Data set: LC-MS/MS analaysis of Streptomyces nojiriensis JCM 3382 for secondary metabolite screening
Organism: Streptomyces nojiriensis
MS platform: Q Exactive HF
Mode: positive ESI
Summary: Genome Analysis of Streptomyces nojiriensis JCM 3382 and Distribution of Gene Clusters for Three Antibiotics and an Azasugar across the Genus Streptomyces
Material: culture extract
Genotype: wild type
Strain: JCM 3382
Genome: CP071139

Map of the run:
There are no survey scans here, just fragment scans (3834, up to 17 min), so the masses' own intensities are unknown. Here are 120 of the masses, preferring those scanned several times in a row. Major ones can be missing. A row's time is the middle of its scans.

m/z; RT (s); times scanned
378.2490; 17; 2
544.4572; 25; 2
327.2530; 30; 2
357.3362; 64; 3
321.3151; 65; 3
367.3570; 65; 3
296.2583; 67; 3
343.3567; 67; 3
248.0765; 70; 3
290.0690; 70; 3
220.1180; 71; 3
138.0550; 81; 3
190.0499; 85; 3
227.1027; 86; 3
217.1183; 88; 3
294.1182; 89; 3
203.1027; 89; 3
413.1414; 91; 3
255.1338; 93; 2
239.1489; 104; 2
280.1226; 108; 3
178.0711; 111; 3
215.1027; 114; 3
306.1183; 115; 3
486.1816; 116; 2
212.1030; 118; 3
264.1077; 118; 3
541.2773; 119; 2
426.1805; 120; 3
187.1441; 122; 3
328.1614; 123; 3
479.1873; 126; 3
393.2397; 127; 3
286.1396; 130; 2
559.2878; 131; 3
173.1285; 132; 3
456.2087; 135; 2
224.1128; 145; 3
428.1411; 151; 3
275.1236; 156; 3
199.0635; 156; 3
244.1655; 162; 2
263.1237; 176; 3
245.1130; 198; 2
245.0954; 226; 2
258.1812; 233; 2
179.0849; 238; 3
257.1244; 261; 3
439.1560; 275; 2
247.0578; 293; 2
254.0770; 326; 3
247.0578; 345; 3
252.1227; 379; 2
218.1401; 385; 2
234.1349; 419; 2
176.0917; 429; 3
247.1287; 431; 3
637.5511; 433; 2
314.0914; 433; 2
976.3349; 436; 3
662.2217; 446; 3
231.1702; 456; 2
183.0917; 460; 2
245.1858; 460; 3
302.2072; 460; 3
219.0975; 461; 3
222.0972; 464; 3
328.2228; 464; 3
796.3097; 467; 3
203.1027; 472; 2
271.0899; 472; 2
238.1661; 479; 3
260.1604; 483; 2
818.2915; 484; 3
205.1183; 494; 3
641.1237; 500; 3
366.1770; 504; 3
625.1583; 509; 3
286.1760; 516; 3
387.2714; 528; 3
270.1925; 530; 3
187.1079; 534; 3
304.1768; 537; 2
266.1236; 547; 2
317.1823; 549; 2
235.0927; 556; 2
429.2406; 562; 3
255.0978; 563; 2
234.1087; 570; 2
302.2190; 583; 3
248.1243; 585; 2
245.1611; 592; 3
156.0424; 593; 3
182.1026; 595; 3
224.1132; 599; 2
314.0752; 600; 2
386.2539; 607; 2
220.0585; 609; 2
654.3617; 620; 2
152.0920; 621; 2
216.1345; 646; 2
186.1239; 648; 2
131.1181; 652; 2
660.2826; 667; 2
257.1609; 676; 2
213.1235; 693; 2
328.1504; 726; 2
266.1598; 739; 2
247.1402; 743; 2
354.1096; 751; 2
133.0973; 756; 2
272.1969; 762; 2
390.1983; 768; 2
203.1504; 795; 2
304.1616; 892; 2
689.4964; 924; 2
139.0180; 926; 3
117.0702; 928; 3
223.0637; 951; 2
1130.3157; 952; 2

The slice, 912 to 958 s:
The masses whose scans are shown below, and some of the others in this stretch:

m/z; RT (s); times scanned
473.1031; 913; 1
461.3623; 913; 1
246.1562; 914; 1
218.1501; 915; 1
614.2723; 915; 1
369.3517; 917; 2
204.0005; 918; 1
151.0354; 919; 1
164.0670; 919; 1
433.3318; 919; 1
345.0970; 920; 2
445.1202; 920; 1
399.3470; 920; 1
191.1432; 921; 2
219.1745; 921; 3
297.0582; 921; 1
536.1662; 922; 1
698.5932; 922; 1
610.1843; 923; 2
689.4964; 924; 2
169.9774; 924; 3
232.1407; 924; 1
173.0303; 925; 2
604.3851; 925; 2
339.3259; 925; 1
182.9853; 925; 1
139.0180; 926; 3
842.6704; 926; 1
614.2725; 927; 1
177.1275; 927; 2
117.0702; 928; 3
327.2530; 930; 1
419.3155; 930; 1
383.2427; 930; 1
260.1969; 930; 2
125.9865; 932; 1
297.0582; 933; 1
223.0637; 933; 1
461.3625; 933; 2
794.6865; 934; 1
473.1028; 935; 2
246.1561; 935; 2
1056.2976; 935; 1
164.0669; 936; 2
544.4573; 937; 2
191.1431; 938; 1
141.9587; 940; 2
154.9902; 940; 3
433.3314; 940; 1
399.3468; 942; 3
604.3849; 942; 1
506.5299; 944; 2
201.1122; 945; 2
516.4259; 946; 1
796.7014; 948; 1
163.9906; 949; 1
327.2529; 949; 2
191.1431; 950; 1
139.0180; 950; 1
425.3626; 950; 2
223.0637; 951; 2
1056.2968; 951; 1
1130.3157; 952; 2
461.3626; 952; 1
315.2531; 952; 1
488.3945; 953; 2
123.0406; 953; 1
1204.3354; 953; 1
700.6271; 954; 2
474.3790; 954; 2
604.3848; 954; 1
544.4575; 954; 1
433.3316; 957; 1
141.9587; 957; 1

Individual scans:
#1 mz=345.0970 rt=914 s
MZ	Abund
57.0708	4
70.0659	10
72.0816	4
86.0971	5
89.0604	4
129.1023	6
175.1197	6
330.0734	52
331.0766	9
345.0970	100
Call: Low-mass fragments fit 129.1023 C6H13N2O+, 89.0604 C4H9O2+, 86.0971 C5H12N+.

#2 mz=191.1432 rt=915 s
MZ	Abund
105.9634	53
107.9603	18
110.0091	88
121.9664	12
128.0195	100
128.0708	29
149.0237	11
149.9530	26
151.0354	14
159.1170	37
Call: Ion formula probably C13H19O+. This spectrum alone may not be enough to confirm it. Much of the strong signal is not assigned to this ion.

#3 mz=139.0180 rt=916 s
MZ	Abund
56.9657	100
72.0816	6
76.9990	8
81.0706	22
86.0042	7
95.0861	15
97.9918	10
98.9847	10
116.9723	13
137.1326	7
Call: No confident match or formula.

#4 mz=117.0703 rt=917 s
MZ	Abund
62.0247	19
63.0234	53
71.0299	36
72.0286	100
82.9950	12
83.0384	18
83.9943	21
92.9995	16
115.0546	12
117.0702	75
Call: Low-mass fragments fit 115.0546 C9H7+, 63.0234 C5H3+.

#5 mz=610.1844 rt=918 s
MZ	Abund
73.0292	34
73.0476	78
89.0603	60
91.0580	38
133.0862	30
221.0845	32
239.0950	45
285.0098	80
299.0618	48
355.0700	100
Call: Low-mass fragments fit 133.0862 C6H13O3+, 89.0603 C4H9O2+. Commonly read as 133.0862 (polyethylene glycol unit), 89.0603 (polyethylene glycol unit), though other structures fit.

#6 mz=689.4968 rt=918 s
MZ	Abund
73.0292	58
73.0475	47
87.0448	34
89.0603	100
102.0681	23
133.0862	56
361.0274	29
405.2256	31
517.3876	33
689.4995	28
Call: Ion formula probably C39H70NaO8+. This spectrum alone may not be enough to confirm it.
Fragment ions:
  689.4995 = C39H70NaO8+ (precursor)
  517.3876 = C30H54NaO5+
  405.2256 = C21H34NaO6+
  87.0448 = C4H7O2+
  73.0292 = C3H5O2+

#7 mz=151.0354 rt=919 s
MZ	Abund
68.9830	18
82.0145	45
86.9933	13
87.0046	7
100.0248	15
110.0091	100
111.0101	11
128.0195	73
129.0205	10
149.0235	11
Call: Unassigned.

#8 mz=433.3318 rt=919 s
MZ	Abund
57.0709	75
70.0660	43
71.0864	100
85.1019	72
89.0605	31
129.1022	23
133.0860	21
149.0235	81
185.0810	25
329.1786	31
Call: Low-mass fragments fit 149.0235 C8H5O3+, 133.0860 C6H13O3+, 129.1022 C6H13N2O+. Commonly read as 149.0235 (phthalate), 133.0860 (polyethylene glycol unit), though other structures fit.

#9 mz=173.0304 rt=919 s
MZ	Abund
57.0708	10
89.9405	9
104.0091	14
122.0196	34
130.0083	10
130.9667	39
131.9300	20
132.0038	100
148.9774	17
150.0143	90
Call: Not annotated.

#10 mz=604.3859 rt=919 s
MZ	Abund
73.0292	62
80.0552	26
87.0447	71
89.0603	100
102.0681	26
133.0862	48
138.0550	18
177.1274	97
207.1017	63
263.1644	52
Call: [M+NH4]+ of C34H50O8; best candidate, uncertain: Cc1cc(CCC(=O)OCCOCCOCCOC(=O)CCc2cc(C)c(O)c(C(C)(C)C)c2)cc(C(C)(C)C)c1O.
Possible structures for C34H50O8 [M+NH4]+ (probability):
  Cc1cc(CCC(=O)OCCOCCOCCOC(=O)CCc2cc(C)c(O)c(C(C)(C)C)c2)cc(C(C)(C)C)c1O, p=51%
  Cc1cc(O)c(C(C)(C)C)cc1CCC(=O)OCCOCCOCCOC(=O)CCc1cc(C(C)(C)C)c(O)cc1C, p=8%
  CCCCc1cc(CCC(=O)OCCOCCOCCOC(=O)CCc2cc(C)c(O)c(CCCC)c2)cc(C)c1O, p=4%
  Cc1cc(CCC(=O)OCCOCCOCCOC(=O)CCc2cc(C)c(O)c(CC(C)C)c2)cc(CC(C)C)c1O, p=4%
  Cc1c(CCC(=O)OCCOCCOCCOC(=O)CCc2ccc(O)c(C(C)(C)C)c2C)ccc(O)c1C(C)(C)C, p=3%
  something else, p=30%
Fragment ions:
  263.1644 = C16H23O3+
  207.1017 = C12H15O3+
  177.1274 = C12H17O+
  87.0447 = C4H7O2+
  73.0292 = C3H5O2+

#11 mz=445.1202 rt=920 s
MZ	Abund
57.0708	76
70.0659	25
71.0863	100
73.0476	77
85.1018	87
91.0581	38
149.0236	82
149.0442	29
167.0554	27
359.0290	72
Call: Low-mass fragments fit 85.1018 C6H13+.

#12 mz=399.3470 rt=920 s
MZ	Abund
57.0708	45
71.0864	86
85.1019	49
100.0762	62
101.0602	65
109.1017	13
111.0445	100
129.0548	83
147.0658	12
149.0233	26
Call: Low-mass fragments fit 149.0233 C8H5O3+, 147.0658 C6H11O4+, 129.0548 C6H9O3+, 111.0445 C6H7O2+, 109.1017 C8H13+, 101.0602 C5H9O2+, 100.0762 C5H10NO+, 85.1019 C6H13+. Commonly read as 149.0233 (phthalate), though other structures fit.

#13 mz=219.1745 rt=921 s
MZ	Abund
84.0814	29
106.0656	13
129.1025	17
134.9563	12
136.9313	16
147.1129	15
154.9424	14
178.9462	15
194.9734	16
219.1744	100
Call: No confident match or formula.

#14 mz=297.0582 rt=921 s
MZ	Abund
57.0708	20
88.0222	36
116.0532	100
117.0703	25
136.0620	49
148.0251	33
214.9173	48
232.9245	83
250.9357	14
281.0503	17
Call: Low-mass fragments fit 136.0620 C5H6N5+, 117.0703 C9H9+. Commonly read as 136.0620 (protonated adenine), though other structures fit.

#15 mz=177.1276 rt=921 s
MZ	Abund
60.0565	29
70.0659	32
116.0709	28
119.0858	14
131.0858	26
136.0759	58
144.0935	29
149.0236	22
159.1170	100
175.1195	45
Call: Losses from the precursor: H2O to 159.1170, C2H6O to 131.0858. Low-mass fragments fit 159.1170 C12H15+, 131.0858 C10H11+, 119.0858 C9H11+.

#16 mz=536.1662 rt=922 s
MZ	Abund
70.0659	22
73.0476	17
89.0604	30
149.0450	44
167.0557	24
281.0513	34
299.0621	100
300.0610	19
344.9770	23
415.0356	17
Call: Low-mass fragments fit 149.0450 C5H9O5+, 89.0604 C4H9O2+. Commonly read as 89.0604 (polyethylene glycol unit), though other structures fit.

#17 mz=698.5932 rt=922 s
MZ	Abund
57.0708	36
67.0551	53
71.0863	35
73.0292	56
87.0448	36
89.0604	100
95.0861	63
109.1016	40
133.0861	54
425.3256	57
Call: Low-mass fragments fit 133.0861 C6H13O3+, 109.1016 C8H13+, 95.0861 C7H11+, 89.0604 C4H9O2+. Commonly read as 133.0861 (polyethylene glycol unit), 89.0604 (polyethylene glycol unit), though other structures fit.

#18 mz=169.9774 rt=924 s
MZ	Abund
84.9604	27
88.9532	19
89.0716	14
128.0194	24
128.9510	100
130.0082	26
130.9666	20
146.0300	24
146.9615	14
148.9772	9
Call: Likely inorganic or metal-containing ion.

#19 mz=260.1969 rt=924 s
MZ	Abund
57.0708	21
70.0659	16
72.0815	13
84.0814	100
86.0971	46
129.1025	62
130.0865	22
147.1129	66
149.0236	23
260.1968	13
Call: Likely formula C12H25N3O3 ([M+H]+, ion C12H26N3O3+). Likely class: Carboxylic acids and derivatives.
Fragment ions:
  260.1968 = C12H26N3O3+ (precursor)
  147.1129 = C6H15N2O2+
  130.0865 = C6H12NO2+
  129.1025 = C6H13N2O+
  86.0971 = C5H12N+
  84.0814 = C5H10N+
  72.0815 = C4H10N+
  70.0659 = C4H8N+
  57.0708 = C4H9+

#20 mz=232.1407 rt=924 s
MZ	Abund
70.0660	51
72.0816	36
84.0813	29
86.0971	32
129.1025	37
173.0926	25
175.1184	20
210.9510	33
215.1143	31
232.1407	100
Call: Likely formula C8H17N5O3 ([M+H]+, ion C8H18N5O3+). Likely class: Carboxylic acids and derivatives.
Possible structures for C8H17N5O3 [M+H]+ (probability):
  Gly-Arg, N=C(N)NCCCC(NC(=O)CN)C(=O)O, p=38%
  Arginylglycine, N=C(N)NCCCC(N)C(=O)NCC(=O)O, p=16%
  something else, p=46%
Fragment ions:
  232.1407 = C8H18N5O3+ (precursor)
  215.1143 = C8H15N4O3+ (loss of NH3)
  173.0926 = C7H13N2O3+ (loss of CH5N3)
  129.1025 = C6H13N2O+
  86.0971 = C5H12N+
  84.0813 = C5H10N+
  72.0816 = C4H10N+
  70.0660 = C4H8N+

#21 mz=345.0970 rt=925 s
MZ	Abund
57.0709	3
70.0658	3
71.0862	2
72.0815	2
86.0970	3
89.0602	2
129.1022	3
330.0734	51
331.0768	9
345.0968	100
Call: Tentatively Pachypodol, COc1cc(O)c2c(=O)c(OC)c(-c3ccc(O)c(OC)c3)oc2c1 or a related isomer (C18H16O7, [M+H]+). Likely class: Flavonoids.
Fragment ions:
  345.0968 = C18H17O7+ (precursor)
  330.0734 = C17H14O7+•
  89.0602 = C4H9O2+
  57.0709 = C4H9+

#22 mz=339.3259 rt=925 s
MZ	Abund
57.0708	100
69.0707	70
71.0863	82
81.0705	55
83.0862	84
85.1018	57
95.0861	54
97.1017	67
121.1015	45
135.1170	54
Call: Low-mass fragments fit 135.1170 C10H15+, 121.1015 C9H13+, 97.1017 C7H13+, 95.0861 C7H11+, 85.1018 C6H13+, 83.0862 C6H11+, 81.0705 C6H9+.

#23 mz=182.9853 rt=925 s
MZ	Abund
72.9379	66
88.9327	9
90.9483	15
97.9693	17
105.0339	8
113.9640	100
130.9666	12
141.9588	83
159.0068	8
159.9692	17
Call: Likely inorganic or metal-containing ion.

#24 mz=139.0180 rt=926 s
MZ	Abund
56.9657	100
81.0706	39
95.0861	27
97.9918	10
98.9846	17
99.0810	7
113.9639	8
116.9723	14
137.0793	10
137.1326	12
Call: Not annotated.

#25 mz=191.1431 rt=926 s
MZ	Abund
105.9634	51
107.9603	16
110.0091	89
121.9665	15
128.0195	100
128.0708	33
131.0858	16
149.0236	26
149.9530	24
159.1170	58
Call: Composition C13H19O+; not identified further. This scan alone may not settle the call. Much of the strong signal is not assigned to this ion.

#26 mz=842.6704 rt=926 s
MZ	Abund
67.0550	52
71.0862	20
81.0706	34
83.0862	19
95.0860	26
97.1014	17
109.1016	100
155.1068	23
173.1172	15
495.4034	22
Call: Low-mass fragments fit 173.1172 C9H17O3+, 155.1068 C9H15O2+, 109.1016 C8H13+, 97.1014 C7H13+, 95.0860 C7H11+, 83.0862 C6H11+.

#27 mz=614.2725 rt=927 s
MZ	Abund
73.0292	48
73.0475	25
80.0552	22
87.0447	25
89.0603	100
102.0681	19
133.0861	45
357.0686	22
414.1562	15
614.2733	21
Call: Low-mass fragments fit 133.0861 C6H13O3+, 89.0603 C4H9O2+, 87.0447 C4H7O2+. Commonly read as 133.0861 (polyethylene glycol unit), 89.0603 (polyethylene glycol unit), though other structures fit.

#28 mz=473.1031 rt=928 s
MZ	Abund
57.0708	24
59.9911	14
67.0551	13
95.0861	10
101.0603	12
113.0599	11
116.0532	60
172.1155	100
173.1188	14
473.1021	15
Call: Low-mass fragments fit 113.0599 C6H9O2+, 101.0603 C5H9O2+, 95.0861 C7H11+.

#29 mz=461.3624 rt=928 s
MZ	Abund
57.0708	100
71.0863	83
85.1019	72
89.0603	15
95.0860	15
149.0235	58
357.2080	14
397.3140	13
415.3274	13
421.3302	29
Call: Low-mass fragments fit 149.0235 C8H5O3+, 95.0860 C7H11+, 89.0603 C4H9O2+, 85.1019 C6H13+. Commonly read as 149.0235 (phthalate), 89.0603 (polyethylene glycol unit), though other structures fit.

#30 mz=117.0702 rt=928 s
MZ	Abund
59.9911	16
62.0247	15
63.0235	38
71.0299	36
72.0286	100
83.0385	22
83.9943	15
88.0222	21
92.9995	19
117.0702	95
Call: Composition C9H9+; not identified further. May be an in-source fragment. Much of the strong signal is not assigned to this ion.

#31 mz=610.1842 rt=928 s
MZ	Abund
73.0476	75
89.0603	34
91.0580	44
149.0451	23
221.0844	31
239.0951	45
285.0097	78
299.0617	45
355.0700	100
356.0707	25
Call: Low-mass fragments fit 149.0451 C5H9O5+, 89.0603 C4H9O2+. Commonly read as 89.0603 (polyethylene glycol unit), though other structures fit.

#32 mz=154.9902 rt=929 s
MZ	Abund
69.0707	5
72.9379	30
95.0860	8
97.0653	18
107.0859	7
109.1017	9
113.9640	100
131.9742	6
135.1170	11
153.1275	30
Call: Reads as iron adduct ion (FeC4H7N2O+).

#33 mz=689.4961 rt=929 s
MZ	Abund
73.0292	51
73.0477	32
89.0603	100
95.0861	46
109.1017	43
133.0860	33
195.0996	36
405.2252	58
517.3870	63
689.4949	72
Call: Low-mass fragments fit 133.0860 C6H13O3+, 109.1017 C8H13+, 95.0861 C7H11+, 89.0603 C4H9O2+. Commonly read as 133.0860 (polyethylene glycol unit), 89.0603 (polyethylene glycol unit), though other structures fit.

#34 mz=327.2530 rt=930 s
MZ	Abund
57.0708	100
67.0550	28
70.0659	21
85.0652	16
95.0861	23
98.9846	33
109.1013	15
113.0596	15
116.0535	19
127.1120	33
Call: Low-mass fragments fit 127.1120 C8H15O+, 113.0596 C6H9O2+, 109.1013 C8H13+, 95.0861 C7H11+, 85.0652 C5H9O+.

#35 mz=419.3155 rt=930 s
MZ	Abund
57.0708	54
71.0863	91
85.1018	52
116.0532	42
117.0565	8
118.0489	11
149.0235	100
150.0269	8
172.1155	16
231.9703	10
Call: Likely formula C26H42O4 ([M+H]+, ion C26H43O4+). Likely class: Benzene and substituted derivatives.
Fragment ions:
  149.0235 = C8H5O3+
  85.1018 = C6H13+
  71.0863 = C5H11+
  57.0708 = C4H9+

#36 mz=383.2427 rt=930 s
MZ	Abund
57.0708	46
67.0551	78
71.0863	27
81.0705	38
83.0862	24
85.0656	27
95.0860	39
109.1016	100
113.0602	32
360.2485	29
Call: Low-mass fragments fit 113.0602 C6H9O2+, 109.1016 C8H13+, 95.0860 C7H11+, 81.0705 C6H9+.

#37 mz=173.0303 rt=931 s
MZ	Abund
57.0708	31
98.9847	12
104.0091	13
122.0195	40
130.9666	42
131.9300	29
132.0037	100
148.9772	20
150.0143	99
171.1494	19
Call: No confident match or formula.

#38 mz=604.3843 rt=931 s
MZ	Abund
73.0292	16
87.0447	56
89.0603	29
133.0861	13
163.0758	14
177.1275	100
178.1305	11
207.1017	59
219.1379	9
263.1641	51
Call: [M+NH4]+ of C34H50O8; best candidate, uncertain: Cc1cc(CCC(=O)OCCOCCOCCOC(=O)CCc2cc(C)c(O)c(C(C)(C)C)c2)cc(C(C)(C)C)c1O. Likely class: Benzene and substituted derivatives.
Possible structures for C34H50O8 [M+NH4]+ (probability):
  Cc1cc(CCC(=O)OCCOCCOCCOC(=O)CCc2cc(C)c(O)c(C(C)(C)C)c2)cc(C(C)(C)C)c1O, p=57%
  something else, p=43%
Fragment ions:
  263.1641 = C16H23O3+
  219.1379 = C14H19O2+
  207.1017 = C12H15O3+
  177.1275 = C12H17O+
  163.0758 = C10H11O2+
  87.0447 = C4H7O2+
  73.0292 = C3H5O2+

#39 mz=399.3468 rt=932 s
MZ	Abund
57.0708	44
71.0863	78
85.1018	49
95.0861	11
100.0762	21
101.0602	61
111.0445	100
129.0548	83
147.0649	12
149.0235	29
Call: Likely formula C24H46O4 ([M+H]+, ion C24H47O4+). Likely class: Fatty Acyls.
Possible structures for C24H46O4 [M+H]+ (probability):
  bis(7-methyloctyl) hexanedioate, CC(C)CCCCCCOC(=O)CCCCC(=O)OCCCCCCC(C)C, p=16%
  dinonyl hexanedioate, CCCCCCCCCOC(=O)CCCCC(=O)OCCCCCCCCC, p=3%
  something else, p=81%
Fragment ions:
  147.0649 = C6H11O4+
  129.0548 = C6H9O3+
  111.0445 = C6H7O2+
  101.0602 = C5H9O2+
  95.0861 = C7H11+
  85.1018 = C6H13+
  71.0863 = C5H11+
  57.0708 = C4H9+

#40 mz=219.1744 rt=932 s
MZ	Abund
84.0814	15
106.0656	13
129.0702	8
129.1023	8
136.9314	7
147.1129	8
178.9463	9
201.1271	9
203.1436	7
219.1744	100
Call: Unassigned.

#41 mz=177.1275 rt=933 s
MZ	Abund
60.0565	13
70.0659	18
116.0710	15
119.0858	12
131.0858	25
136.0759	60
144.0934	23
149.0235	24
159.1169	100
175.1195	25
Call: Losses from the precursor: H2O to 159.1169, C2H6O to 131.0858. Low-mass fragments fit 159.1169 C12H15+, 131.0858 C10H11+, 119.0858 C9H11+.

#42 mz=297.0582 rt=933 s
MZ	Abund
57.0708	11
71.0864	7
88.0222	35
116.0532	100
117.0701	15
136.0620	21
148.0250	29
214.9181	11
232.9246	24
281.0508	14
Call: Low-mass fragments fit 136.0620 C5H6N5+, 117.0701 C9H9+. Commonly read as 136.0620 (protonated adenine), though other structures fit.

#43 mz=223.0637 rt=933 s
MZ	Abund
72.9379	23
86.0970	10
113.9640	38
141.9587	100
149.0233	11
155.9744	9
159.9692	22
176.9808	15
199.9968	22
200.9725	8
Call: No annotation.

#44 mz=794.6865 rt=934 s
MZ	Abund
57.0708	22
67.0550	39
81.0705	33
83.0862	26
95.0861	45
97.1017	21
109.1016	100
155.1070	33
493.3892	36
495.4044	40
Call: Ion formula probably C48H92NO7+.
Fragment ions:
  495.4044 = C30H55O5+
  493.3892 = C30H53O5+
  155.1070 = C9H15O2+
  109.1016 = C8H13+
  97.1017 = C7H13+
  95.0861 = C7H11+
  83.0862 = C6H11+
  81.0705 = C6H9+
  67.0550 = C5H7+
  57.0708 = C4H9+

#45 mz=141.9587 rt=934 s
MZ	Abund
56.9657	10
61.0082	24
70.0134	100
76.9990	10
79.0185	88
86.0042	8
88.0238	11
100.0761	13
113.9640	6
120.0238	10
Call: Not annotated.

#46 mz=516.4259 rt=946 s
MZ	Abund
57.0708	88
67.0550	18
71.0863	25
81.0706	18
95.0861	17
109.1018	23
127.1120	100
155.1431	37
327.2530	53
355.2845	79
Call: Likely formula C29H54O6 ([M+NH4]+, ion C29H58NO6+). Likely class: Glycerolipids.
Fragment ions:
  355.2845 = C21H39O4+
  327.2530 = C19H35O4+
  155.1431 = C10H19O+
  127.1120 = C8H15O+
  109.1018 = C8H13+
  95.0861 = C7H11+
  81.0706 = C6H9+
  71.0863 = C5H11+
  67.0550 = C5H7+
  57.0708 = C4H9+

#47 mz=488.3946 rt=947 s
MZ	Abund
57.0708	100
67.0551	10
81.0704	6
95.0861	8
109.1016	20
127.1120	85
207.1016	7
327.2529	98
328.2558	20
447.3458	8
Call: Ion formula probably C27H54NO6+.
Fragment ions:
  327.2529 = C19H35O4+
  207.1016 = C12H15O3+
  127.1120 = C8H15O+
  109.1016 = C8H13+
  95.0861 = C7H11+
  81.0704 = C6H9+
  67.0551 = C5H7+
  57.0708 = C4H9+

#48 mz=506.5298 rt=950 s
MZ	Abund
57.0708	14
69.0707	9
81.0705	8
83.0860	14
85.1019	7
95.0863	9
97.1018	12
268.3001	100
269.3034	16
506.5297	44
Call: Composition C34H68NO+; not identified further. Likely class: Fatty Acyls.
Fragment ions:
  506.5297 = C34H68NO+ (precursor)
  268.3001 = C18H38N+
  97.1018 = C7H13+
  95.0863 = C7H11+
  85.1019 = C6H13+
  83.0860 = C6H11+
  81.0705 = C6H9+
  69.0707 = C5H9+
  57.0708 = C4H9+

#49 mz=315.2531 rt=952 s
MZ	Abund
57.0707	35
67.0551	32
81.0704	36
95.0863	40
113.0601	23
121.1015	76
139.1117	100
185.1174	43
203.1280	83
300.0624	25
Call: [M+H]+ of C18H34O4. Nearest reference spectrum Dibutyl sebacate, CCCCOC(=O)CCCCCCCCC(=O)OCCCC; the fit is partial, so an isomer is as likely. Belongs to Fatty Acyls.
Fragment ions:
  203.1280 = C10H19O4+
  185.1174 = C10H17O3+
  139.1117 = C9H15O+
  121.1015 = C9H13+
  95.0863 = C7H11+
  81.0704 = C6H9+
  67.0551 = C5H7+
  57.0707 = C4H9+

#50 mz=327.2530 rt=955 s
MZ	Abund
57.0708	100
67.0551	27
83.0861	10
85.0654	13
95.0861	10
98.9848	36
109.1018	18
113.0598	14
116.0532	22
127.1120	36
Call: Composition C19H35O4+; not identified further. May be an in-source fragment.
Fragment ions:
  127.1120 = C8H15O+
  113.0598 = C6H9O2+
  109.1018 = C8H13+
  95.0861 = C7H11+
  85.0654 = C5H9O+
  83.0861 = C6H11+
  67.0551 = C5H7+
  57.0708 = C4H9+

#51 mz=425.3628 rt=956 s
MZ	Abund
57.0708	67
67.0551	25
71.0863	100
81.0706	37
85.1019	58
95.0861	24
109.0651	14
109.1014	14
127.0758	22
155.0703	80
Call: Likely formula C26H48O4 ([M+H]+, ion C26H49O4+).
Possible structures for C26H48O4 [M+H]+ (probability):
  DINCH, CC(C)CCCCCCOC(=O)C1CCCCC1C(=O)OCCCCCCC(C)C, p=20%
  CC(C)CCCCCCCCCCCCCCCOC(=O)C1CCCCC1C(=O)O, p=10%
  something else, p=70%
Fragment ions:
  155.0703 = C8H11O3+
  127.0758 = C7H11O2+
  109.1014 = C8H13+
  109.0651 = C7H9O+
  95.0861 = C7H11+
  85.1019 = C6H13+
  81.0706 = C6H9+
  71.0863 = C5H11+
  67.0551 = C5H7+
  57.0708 = C4H9+

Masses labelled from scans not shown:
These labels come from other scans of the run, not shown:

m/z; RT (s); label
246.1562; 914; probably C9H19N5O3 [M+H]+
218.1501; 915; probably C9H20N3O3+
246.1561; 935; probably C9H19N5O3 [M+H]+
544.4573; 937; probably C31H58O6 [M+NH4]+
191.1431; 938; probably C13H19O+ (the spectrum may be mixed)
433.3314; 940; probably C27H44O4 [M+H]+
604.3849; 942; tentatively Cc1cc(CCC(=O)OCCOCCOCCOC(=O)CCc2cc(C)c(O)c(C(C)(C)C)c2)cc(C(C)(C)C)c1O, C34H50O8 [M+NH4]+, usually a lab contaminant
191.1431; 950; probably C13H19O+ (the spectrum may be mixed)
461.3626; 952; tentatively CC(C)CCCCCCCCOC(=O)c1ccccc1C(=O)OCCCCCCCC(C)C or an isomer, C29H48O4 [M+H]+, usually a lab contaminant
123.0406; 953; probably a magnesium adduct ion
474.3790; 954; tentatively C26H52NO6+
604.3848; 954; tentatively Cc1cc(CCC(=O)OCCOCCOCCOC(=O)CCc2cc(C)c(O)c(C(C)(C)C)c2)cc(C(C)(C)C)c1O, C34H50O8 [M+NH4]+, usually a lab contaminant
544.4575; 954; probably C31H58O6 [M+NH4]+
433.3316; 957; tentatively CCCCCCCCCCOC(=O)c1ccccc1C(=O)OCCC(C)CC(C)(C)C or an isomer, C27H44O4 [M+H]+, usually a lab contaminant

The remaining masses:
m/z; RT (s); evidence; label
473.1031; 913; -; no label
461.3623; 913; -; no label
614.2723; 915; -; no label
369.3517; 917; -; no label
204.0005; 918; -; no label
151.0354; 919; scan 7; no label
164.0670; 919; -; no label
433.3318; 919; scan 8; no label
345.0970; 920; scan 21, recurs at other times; tentatively Pachypodol or an isomer, C18H16O7 [M+H]+ (perhaps background, or a peak's tail)
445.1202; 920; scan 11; no label
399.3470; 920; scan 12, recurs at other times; no label (perhaps background, or a peak's tail)
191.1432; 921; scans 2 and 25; tentatively C13H19O+ (the spectrum may be mixed)
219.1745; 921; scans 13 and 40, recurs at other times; no label (perhaps background, or a peak's tail)
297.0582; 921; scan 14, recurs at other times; no label (perhaps background, or a peak's tail)
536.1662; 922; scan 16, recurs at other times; no label (perhaps background, or a peak's tail)
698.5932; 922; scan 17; no label
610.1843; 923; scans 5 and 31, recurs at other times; no label (perhaps background, or a peak's tail)
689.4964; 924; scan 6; tentatively C39H70NaO8+
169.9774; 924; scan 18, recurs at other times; probably an inorganic or metal-containing ion (perhaps background, or a peak's tail)
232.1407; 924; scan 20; probably C8H17N5O3 [M+H]+
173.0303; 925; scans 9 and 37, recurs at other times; no label (perhaps background, or a peak's tail)
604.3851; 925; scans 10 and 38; tentatively Cc1cc(CCC(=O)OCCOCCOCCOC(=O)CCc2cc(C)c(O)c(C(C)(C)C)c2)cc(C(C)(C)C)c1O, C34H50O8 [M+NH4]+, usually a lab contaminant
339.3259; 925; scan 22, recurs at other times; no label (perhaps background, or a peak's tail)
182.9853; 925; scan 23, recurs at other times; probably an inorganic or metal-containing ion (perhaps background, or a peak's tail)
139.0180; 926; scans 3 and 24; no label
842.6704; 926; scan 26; no label
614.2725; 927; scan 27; no label
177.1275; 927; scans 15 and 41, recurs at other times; no label (perhaps background, or a peak's tail)
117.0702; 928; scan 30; probably C9H9+ (the spectrum may be mixed)
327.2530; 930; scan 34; no label
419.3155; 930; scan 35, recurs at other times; probably C26H42O4 [M+H]+ (perhaps background, or a peak's tail)
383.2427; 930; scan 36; no label
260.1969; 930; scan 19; probably C12H25N3O3 [M+H]+
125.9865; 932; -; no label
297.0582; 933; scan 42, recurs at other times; no label (perhaps background, or a peak's tail)
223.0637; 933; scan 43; no label
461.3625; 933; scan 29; no label
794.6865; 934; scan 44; tentatively C48H92NO7+
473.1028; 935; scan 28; no label
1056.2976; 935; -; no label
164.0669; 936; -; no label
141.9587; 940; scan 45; no label
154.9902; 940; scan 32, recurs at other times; probably an iron adduct ion (perhaps background, or a peak's tail)
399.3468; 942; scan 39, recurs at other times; probably C24H46O4 [M+H]+ (perhaps background, or a peak's tail)
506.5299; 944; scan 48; C34H68NO+
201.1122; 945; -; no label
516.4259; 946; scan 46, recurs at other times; probably C29H54O6 [M+NH4]+ (perhaps background, or a peak's tail)
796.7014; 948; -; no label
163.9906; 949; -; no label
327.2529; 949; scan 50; C19H35O4+
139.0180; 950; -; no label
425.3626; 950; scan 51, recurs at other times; probably C26H48O4 [M+H]+ (perhaps background, or a peak's tail)
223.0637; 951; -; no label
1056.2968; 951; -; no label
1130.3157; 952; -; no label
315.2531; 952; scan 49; tentatively Dibutyl sebacate or an isomer, C18H34O4 [M+H]+, usually a lab contaminant
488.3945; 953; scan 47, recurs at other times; tentatively C27H54NO6+ (perhaps background, or a peak's tail)
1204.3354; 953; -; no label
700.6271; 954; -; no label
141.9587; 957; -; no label